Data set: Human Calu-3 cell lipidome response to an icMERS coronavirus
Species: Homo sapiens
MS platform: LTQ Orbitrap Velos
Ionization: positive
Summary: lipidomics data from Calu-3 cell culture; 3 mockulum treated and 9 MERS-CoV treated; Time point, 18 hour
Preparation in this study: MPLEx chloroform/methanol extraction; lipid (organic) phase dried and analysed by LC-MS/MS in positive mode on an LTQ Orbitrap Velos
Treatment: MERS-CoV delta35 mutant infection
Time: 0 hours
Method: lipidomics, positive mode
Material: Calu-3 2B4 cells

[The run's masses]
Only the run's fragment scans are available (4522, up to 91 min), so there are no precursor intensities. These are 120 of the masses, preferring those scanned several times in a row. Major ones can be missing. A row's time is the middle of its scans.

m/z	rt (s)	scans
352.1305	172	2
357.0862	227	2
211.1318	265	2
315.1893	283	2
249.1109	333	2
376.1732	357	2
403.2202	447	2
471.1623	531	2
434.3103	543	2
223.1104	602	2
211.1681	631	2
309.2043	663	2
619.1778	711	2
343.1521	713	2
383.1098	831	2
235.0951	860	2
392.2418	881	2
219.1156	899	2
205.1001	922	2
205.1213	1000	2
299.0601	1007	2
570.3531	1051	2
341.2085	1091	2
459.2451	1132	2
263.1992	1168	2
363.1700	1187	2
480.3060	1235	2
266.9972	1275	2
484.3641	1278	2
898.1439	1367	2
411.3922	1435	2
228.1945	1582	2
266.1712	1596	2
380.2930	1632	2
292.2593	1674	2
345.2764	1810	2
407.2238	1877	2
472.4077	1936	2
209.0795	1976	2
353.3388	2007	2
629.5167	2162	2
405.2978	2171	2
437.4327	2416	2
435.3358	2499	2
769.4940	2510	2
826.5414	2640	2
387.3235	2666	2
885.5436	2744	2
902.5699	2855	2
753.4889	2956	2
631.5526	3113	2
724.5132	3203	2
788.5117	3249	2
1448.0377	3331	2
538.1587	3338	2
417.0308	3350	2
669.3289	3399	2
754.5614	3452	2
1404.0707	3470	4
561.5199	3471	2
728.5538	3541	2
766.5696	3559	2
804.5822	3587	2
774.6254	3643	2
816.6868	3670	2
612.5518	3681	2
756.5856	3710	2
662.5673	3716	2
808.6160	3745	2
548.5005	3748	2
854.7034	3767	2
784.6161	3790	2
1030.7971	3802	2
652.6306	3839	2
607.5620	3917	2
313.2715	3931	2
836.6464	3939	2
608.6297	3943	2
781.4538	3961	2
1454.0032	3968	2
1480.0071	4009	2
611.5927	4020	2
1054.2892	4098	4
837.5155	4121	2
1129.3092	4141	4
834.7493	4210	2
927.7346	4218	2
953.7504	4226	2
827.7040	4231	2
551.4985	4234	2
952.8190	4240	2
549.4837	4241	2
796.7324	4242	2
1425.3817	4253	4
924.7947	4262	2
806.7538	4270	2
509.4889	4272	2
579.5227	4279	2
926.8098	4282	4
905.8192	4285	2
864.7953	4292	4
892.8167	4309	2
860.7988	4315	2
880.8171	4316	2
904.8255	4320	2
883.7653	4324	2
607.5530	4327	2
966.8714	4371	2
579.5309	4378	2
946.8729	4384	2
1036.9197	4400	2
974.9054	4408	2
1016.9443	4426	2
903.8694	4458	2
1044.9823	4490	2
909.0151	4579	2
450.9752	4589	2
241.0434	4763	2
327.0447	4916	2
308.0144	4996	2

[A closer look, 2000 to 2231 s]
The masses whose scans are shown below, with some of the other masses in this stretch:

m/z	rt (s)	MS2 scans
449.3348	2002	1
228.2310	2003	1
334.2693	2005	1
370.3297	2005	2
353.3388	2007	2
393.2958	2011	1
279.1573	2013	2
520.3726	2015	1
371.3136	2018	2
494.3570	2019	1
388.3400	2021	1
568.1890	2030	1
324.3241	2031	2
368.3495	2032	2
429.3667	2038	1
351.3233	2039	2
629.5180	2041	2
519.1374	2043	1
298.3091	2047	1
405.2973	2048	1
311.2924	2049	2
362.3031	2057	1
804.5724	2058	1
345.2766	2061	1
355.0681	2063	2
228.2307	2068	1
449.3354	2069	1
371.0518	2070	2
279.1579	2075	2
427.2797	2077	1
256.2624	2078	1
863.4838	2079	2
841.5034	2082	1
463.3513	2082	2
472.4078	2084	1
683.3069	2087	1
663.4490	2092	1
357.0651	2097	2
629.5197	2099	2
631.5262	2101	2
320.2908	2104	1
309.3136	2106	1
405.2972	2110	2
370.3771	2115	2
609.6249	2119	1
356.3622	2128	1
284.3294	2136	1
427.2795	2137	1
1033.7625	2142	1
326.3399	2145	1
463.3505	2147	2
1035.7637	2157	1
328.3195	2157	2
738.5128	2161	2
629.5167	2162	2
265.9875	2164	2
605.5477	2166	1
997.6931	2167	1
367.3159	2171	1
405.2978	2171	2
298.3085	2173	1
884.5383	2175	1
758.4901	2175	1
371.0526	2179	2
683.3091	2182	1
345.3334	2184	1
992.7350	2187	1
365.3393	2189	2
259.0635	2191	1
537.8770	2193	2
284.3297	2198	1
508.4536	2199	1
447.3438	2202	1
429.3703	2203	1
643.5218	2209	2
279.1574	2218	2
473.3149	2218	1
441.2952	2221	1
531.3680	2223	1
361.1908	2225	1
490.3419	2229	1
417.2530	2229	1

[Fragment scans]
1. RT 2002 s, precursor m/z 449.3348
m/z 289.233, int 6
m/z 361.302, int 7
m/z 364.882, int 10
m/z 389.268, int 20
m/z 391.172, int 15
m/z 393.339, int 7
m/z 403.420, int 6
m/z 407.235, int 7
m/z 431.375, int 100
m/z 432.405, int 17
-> Tentative composition C26H45N2O4+. A better scan would help confirm this. Some main peaks are unassigned, so the spectrum may be mixed.

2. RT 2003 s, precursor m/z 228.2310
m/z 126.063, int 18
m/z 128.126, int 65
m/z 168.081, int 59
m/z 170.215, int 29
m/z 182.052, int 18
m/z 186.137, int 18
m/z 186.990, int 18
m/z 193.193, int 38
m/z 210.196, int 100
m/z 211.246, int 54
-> Tentative composition C14H30NO+. A better scan would help confirm this. Some main peaks are unassigned, so the spectrum may be mixed.

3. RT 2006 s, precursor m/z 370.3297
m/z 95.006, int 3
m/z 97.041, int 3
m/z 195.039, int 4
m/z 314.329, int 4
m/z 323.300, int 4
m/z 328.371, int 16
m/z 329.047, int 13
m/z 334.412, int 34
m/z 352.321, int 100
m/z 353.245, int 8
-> Composition C22H44NO3+; not identified further.
Peak assignments:
  352.321 = C22H42NO2+ (loss of H2O)

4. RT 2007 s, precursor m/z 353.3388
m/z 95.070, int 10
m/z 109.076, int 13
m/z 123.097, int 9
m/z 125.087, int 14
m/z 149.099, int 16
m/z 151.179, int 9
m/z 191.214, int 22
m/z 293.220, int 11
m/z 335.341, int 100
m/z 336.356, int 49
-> Composition C23H45O2+; not identified further. A better scan would help confirm this. Some main peaks are unassigned, so the spectrum may be mixed.

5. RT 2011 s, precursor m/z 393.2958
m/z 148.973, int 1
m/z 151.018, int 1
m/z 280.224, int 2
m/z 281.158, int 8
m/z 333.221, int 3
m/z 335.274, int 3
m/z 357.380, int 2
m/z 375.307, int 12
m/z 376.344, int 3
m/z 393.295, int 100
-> Composition C22H42NaO4+; not identified further. This ion alone may not settle the call.

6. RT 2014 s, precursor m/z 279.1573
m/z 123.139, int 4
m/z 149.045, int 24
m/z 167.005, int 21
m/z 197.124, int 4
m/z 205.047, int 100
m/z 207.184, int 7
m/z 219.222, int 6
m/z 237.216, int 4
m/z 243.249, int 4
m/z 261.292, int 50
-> Composition C16H23O4+; not identified further. A better scan would help confirm this. Some main peaks are unassigned, so the spectrum may be mixed.

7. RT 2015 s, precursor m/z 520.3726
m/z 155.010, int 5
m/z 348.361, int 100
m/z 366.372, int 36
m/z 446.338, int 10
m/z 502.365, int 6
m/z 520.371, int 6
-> Probably LPC O-19:2, C27H54NO6P, as [M+H]+.
Peak assignments:
  520.371 = precursor
  502.365 = C27H53NO5P+ (loss of H2O)
  446.338 = C24H49NO4P+ (loss of C3H6O2)
  366.372 = C24H48NO+
  348.361 = C24H46N+
  155.010 = C3H8O5P+

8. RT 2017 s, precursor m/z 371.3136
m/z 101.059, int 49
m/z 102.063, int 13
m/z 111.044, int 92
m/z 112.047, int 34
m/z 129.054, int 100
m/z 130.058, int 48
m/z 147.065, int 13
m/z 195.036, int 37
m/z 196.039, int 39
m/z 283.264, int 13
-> [M+H]+ of C22H42O4; best candidate, uncertain: Di(2-ethylhexyl) adipate, CCCCC(CC)COC(=O)CCCCC(=O)OCC(CC)CCCC. Class: Fatty Acyls.
Peak assignments:
  147.065 = C6H11O4+
  129.054 = C6H9O3+
  111.044 = C6H7O2+
  101.059 = C5H9O2+
Candidates for C22H42O4 [M+H]+, with the chance of each:
  Di(2-ethylhexyl) adipate, CCCCC(CC)COC(=O)CCCCC(=O)OCC(CC)CCCC 0.69
  Dioctyl adipate, CCCCCCCCOC(=O)CCCCC(=O)OCCCCCCCC 0.08
  other 0.23

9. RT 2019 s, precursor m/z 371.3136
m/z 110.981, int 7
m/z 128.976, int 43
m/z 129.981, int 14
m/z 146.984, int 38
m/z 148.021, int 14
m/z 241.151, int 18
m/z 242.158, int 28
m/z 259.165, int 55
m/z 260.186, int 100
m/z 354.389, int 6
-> Composition C22H43O4+; not identified further. A better scan would help confirm this. Some main peaks are unassigned, so the spectrum may be mixed.

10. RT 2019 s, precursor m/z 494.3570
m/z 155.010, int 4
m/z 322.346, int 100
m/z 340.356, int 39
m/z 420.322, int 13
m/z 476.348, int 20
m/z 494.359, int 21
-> LPE O-20:1, C25H52NO6P, [M+H]+ (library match).
Peak assignments:
  494.359 = precursor
  322.346 = C22H44N+
  155.010 = C3H8O5P+

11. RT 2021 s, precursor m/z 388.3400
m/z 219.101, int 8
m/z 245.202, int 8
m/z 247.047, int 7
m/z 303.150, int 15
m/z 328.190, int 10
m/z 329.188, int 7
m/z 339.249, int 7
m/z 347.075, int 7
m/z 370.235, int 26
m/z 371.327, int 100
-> Tentative composition C22H46NO4+. A better scan would help confirm this. Some main peaks are unassigned, so the spectrum may be mixed.

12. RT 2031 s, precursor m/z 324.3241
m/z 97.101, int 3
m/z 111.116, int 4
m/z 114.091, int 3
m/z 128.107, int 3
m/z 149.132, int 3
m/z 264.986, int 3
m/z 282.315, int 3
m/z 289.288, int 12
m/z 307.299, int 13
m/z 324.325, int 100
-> C21H42NO+; most likely C21H41NO as [M+H]+. No structure assigned. Class: Fatty Acyls.
Peak assignments:
  324.325 = precursor
  307.299 = C21H39O+ (loss of NH3)
  289.288 = C21H37+ (loss of H2O + NH3)
  282.315 = C19H40N+ (loss of C2H2O)
  149.132 = C11H17+
  128.107 = C7H14NO+
  114.091 = C6H12NO+
  111.116 = C8H15+
  97.101 = C7H13+

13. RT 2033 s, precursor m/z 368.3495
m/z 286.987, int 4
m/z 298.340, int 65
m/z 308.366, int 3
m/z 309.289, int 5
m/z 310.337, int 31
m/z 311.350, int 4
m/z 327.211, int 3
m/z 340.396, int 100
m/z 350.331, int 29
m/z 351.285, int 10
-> Composition C23H46NO2+; not identified further. A better scan would help confirm this. Some main peaks are unassigned, so the spectrum may be mixed.

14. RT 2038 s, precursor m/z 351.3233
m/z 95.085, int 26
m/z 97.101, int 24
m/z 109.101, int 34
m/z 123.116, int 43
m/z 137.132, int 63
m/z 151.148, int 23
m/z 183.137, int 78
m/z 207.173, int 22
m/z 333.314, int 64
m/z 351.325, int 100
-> Composition C23H43O2+; not identified further.
Peak assignments:
  351.325 = precursor
  333.314 = C23H41O+ (loss of H2O)
  207.173 = C14H23O+
  183.137 = C11H19O2+
  151.148 = C11H19+
  137.132 = C10H17+
  123.116 = C9H15+
  109.101 = C8H13+
  97.101 = C7H13+
  95.085 = C7H11+

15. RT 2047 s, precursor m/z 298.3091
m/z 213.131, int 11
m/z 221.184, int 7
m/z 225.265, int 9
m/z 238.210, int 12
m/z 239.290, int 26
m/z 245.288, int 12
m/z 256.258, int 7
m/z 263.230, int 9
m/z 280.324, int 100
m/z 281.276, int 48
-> Tentative composition C19H40NO+. Some main peaks are unassigned, so the spectrum may be mixed.

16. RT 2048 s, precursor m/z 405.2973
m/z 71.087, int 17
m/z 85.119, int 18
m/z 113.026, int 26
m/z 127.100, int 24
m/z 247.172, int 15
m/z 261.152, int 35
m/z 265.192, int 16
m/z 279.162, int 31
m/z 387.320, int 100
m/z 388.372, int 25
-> Tentative composition C25H41O4+. A better scan would help confirm this. Some main peaks are unassigned, so the spectrum may be mixed.

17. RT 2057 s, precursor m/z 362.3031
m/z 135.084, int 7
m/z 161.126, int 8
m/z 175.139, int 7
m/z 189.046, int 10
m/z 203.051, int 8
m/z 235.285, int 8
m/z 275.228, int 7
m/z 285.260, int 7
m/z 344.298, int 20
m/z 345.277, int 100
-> Composition C23H40NO2+; not identified further.
Peak assignments:
  345.277 = C23H37O2+ (loss of NH3)

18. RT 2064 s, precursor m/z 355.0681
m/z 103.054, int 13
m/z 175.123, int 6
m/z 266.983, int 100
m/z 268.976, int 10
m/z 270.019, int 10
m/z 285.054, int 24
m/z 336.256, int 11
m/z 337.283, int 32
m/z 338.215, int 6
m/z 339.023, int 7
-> Likely siloxane background ion. A better scan would help confirm this.

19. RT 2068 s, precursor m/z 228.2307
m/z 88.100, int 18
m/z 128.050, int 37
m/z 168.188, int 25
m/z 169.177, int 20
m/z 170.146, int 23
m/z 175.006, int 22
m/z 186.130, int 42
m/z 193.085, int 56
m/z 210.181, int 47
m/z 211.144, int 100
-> Tentative composition C14H30NO+. Some main peaks are unassigned, so the spectrum may be mixed.

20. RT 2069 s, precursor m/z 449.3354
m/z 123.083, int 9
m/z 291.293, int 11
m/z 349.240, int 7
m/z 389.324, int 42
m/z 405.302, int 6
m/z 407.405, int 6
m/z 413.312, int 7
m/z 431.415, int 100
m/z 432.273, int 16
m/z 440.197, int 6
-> Tentative composition C26H45N2O4+. A better scan would help confirm this. Some main peaks are unassigned, so the spectrum may be mixed.

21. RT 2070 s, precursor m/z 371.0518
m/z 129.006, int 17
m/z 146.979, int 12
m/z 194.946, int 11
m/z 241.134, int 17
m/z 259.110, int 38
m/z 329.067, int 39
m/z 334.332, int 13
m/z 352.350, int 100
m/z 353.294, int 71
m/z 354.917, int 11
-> Likely metal adduct ion. A better scan would help confirm this.

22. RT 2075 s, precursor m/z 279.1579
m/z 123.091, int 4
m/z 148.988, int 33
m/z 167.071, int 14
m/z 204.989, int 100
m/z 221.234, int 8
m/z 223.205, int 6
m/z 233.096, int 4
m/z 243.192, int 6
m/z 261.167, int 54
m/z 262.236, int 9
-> Composition C16H23O4+; not identified further. A better scan would help confirm this. Some main peaks are unassigned, so the spectrum may be mixed.

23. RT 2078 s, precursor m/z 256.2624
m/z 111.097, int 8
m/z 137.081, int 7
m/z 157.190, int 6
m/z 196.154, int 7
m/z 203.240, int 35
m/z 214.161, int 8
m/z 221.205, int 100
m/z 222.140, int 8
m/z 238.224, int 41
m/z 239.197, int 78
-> Tentative composition C16H34NO+. A better scan would help confirm this. Some main peaks are unassigned, so the spectrum may be mixed.

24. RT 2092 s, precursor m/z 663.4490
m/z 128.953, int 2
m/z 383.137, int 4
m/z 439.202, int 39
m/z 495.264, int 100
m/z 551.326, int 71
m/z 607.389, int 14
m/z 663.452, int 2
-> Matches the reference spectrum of Tris(2,4-di-tert-butylphenyl)phosphate. Formula C42H63O4P, ion [M+H]+, structure CC(C)(C)c1ccc(OP(=O)(Oc2ccc(C(C)(C)C)cc2C(C)(C)C)Oc2ccc(C(C)(C)C)cc2C(C)(C)C)c(C(C)(C)C)c1.
Peak assignments:
  663.452 = precursor
  607.389 = C38H56O4P+ (loss of C4H8)
  551.326 = C34H48O4P+
  495.264 = C30H40O4P+
  439.202 = C26H32O4P+

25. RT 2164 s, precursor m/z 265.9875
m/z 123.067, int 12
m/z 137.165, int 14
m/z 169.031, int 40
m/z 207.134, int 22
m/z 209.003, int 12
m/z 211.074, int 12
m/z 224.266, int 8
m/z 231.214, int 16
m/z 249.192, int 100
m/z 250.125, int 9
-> Likely inorganic or metal-containing ion. A better scan would help confirm this.

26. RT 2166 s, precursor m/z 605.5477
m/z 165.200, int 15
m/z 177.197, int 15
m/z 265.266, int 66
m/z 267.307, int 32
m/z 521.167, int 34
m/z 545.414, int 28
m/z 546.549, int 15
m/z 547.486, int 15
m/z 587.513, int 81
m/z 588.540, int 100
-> Tentative composition C39H73O4+. A better scan would help confirm this.

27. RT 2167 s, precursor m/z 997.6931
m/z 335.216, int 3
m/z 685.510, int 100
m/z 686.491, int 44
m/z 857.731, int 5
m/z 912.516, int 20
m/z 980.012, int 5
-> Tentative composition C57H98NaO12+.
Peak assignments:
  685.510 = C35H73O12+

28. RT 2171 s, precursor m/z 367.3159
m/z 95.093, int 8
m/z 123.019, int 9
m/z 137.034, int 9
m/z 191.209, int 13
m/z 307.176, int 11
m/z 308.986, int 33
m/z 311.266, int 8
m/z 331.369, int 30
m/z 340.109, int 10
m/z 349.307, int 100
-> Tentatively the lipid MG O-18:0 (C21H44O3, [M+Na]+). This ion alone may not settle the call.
Peak assignments:
  349.307 = C21H42NaO2+ (loss of H2O)

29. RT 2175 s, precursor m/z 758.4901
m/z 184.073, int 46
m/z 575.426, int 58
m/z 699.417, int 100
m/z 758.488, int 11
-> Tentatively the lipid PC 30:1;O2 (C38H74NO10P, [M+Na]+).
Peak assignments:
  758.488 = precursor
  699.417 = C35H65NaO10P+ (loss of C3H9N)
  575.426 = C33H60NaO6+

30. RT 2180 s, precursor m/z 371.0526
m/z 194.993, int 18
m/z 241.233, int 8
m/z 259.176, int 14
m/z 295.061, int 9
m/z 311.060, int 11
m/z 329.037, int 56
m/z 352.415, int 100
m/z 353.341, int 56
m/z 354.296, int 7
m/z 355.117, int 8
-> Likely metal adduct ion. A better scan would help confirm this.

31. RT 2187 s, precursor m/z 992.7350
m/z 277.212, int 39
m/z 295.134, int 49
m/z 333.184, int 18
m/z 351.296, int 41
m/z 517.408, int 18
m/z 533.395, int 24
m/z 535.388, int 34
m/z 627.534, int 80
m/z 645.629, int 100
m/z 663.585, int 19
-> Tentative composition C57H102NO12+. A better scan would help confirm this.
Peak assignments:
  645.629 = C47H81+
  627.534 = C41H71O4+
  517.408 = C29H57O7+
  333.184 = C23H25O2+
  295.134 = C22H17N+•

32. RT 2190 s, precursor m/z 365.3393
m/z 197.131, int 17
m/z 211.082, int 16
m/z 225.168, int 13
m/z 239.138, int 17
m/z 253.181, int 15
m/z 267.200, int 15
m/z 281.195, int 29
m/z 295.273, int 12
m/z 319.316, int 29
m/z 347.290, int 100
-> Composition C24H45O2+; not identified further. A better scan would help confirm this. Some main peaks are unassigned, so the spectrum may be mixed.

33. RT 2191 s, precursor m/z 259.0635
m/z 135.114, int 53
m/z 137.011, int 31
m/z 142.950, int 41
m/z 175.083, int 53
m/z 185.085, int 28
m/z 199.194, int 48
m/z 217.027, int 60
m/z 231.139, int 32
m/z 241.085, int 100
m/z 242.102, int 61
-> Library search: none. No formula scored well.

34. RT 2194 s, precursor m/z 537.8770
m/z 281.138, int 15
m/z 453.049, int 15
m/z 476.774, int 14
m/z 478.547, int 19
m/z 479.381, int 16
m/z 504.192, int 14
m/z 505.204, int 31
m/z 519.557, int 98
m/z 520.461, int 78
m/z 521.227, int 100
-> Likely inorganic or metal-containing ion. A better scan would help confirm this.

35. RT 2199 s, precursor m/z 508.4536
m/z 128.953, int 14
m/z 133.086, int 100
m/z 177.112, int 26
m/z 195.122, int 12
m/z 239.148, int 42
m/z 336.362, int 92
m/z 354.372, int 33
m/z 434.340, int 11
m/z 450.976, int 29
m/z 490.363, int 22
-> [M+NH4]+ of C28H58O6; a weak lead is 2-[2-[2-[2-(2-octadecoxyethoxy)ethoxy]ethoxy]ethoxy]ethanol, CCCCCCCCCCCCCCCCCCOCCOCCOCCOCCOCCO or something close to it.

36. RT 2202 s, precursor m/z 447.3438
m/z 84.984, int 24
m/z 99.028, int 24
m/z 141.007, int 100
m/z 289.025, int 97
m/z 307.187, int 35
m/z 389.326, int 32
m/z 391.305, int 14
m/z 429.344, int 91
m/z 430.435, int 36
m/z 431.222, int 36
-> Tentative composition C28H47O4+. Some main peaks are unassigned, so the spectrum may be mixed.

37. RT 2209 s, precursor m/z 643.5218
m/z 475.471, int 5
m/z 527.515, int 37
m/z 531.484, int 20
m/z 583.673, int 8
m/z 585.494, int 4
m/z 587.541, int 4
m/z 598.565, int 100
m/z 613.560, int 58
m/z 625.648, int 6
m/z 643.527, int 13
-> Likely inorganic or metal-containing ion.

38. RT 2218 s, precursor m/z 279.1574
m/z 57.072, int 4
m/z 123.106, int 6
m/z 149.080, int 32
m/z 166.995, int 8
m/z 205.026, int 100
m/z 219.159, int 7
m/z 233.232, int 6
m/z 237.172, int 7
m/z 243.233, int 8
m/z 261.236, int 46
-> Tentative composition C16H23O4+. Some main peaks are unassigned, so the spectrum may be mixed.

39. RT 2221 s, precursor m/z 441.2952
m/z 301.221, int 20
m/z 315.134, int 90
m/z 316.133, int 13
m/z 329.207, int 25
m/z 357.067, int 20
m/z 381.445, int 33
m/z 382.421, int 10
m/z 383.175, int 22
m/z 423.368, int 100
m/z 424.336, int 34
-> Tentative composition C26H42NaO4+. This ion alone may not settle the call.

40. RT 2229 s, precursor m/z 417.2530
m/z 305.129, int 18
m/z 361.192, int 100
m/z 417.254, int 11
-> C25H38O3P+; most likely C25H37O3P as [M+H]+. No structure assigned.
Peak assignments:
  417.254 = precursor
  361.192 = C21H30O3P+ (loss of C4H8)
  305.129 = C17H22O3P+
Candidates for C25H37O3P [M+H]+, with the chance of each:
  CC(C)(C)c1ccc(OP(C)(=O)Oc2ccc(C(C)(C)C)cc2C(C)(C)C)cc1 (in silico) 0.08
  Cc1ccc(OP(O)Oc2ccc(C(C)(C)C)cc2C(C)(C)C)c(C(C)(C)C)c1 0.05
  Cc1cc(C(C)(C)C)ccc1OP(O)Oc1ccc(C(C)(C)C)cc1C(C)(C)C 0.04
  other 0.83

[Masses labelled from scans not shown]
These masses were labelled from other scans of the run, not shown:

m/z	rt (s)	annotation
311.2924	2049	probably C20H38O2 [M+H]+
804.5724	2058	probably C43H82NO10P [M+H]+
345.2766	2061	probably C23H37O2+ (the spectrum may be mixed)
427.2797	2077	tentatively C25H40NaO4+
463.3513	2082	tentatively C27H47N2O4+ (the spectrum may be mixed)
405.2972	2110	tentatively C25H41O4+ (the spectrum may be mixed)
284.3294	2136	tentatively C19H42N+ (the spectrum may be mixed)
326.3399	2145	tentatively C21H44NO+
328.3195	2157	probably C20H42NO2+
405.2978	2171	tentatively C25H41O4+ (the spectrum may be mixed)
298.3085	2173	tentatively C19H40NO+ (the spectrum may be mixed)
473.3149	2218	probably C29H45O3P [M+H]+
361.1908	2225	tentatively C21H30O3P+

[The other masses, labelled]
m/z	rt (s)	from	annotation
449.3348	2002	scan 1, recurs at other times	tentatively C26H45N2O4+ (the spectrum may be mixed) (perhaps background, or a peak's tail)
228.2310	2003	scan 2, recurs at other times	tentatively C14H30NO+ (the spectrum may be mixed) (perhaps background, or a peak's tail)
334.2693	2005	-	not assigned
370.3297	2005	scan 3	C22H44NO3+
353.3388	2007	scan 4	probably C23H45O2+ (the spectrum may be mixed)
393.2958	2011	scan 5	probably C22H42NaO4+
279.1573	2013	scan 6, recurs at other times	probably C16H23O4+ (the spectrum may be mixed) (perhaps background, or a peak's tail)
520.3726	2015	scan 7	likely LPC O-19:2, C27H54NO6P [M+H]+
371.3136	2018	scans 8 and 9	tentatively Di(2-ethylhexyl) adipate, C22H42O4 [M+H]+, usually a lab contaminant
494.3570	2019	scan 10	putatively LPE O-20:1, C25H52NO6P [M+H]+
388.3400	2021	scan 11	tentatively C22H46NO4+ (the spectrum may be mixed)
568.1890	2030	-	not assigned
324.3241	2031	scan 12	probably C21H41NO [M+H]+
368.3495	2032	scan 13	probably C23H46NO2+ (the spectrum may be mixed)
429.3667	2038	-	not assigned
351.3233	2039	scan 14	C23H43O2+
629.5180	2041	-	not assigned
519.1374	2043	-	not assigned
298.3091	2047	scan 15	tentatively C19H40NO+ (the spectrum may be mixed)
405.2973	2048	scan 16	tentatively C25H41O4+ (the spectrum may be mixed)
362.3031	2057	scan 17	C23H40NO2+
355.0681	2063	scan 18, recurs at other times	probably a siloxane background ion (perhaps background, or a peak's tail)
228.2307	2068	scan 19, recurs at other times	tentatively C14H30NO+ (the spectrum may be mixed) (perhaps background, or a peak's tail)
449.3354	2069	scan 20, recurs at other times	tentatively C26H45N2O4+ (the spectrum may be mixed) (perhaps background, or a peak's tail)
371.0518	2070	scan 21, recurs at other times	probably a metal adduct ion (perhaps background, or a peak's tail)
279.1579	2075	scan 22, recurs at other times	probably C16H23O4+ (the spectrum may be mixed) (perhaps background, or a peak's tail)
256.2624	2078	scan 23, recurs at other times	tentatively C16H34NO+ (the spectrum may be mixed) (perhaps background, or a peak's tail)
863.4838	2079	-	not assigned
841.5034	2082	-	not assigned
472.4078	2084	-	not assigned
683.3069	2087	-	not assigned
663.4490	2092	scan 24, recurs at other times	putatively Tris(2,4-di-tert-butylphenyl)phosphate, C42H63O4P [M+H]+, usually a lab contaminant (perhaps background, or a peak's tail)
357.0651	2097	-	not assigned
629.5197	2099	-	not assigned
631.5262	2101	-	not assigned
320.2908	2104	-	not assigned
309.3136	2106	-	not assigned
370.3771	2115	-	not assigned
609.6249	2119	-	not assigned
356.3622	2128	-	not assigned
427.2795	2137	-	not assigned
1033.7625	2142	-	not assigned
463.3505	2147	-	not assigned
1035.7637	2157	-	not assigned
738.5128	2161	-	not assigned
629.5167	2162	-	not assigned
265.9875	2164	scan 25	probably an inorganic or metal-containing ion
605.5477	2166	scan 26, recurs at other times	tentatively C39H73O4+ (perhaps background, or a peak's tail)
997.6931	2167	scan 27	tentatively C57H98NaO12+
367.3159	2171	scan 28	tentatively MG O-18:0, C21H44O3 [M+Na]+
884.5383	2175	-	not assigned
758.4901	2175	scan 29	tentatively PC 30:1;O2, C38H74NO10P [M+Na]+
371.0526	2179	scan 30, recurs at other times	probably a metal adduct ion (perhaps background, or a peak's tail)
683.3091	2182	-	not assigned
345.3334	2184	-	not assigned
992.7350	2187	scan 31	tentatively C57H102NO12+
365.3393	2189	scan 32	probably C24H45O2+ (the spectrum may be mixed)
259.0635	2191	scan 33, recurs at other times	not assigned (perhaps background, or a peak's tail)
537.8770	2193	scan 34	probably an inorganic or metal-containing ion
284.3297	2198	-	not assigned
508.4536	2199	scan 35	tentatively 2-[2-[2-[2-(2-octadecoxyethoxy)ethoxy]ethoxy]ethoxy]ethanol or an isomer, C28H58O6 [M+NH4]+, usually a lab contaminant
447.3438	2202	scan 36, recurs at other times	tentatively C28H47O4+ (the spectrum may be mixed) (perhaps background, or a peak's tail)
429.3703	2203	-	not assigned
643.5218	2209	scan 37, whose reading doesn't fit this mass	not assigned
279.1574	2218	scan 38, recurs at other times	tentatively C16H23O4+ (the spectrum may be mixed) (perhaps background, or a peak's tail)
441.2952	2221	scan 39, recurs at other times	tentatively C26H42NaO4+ (perhaps background, or a peak's tail)
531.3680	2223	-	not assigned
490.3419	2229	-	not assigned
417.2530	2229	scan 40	probably C25H37O3P [M+H]+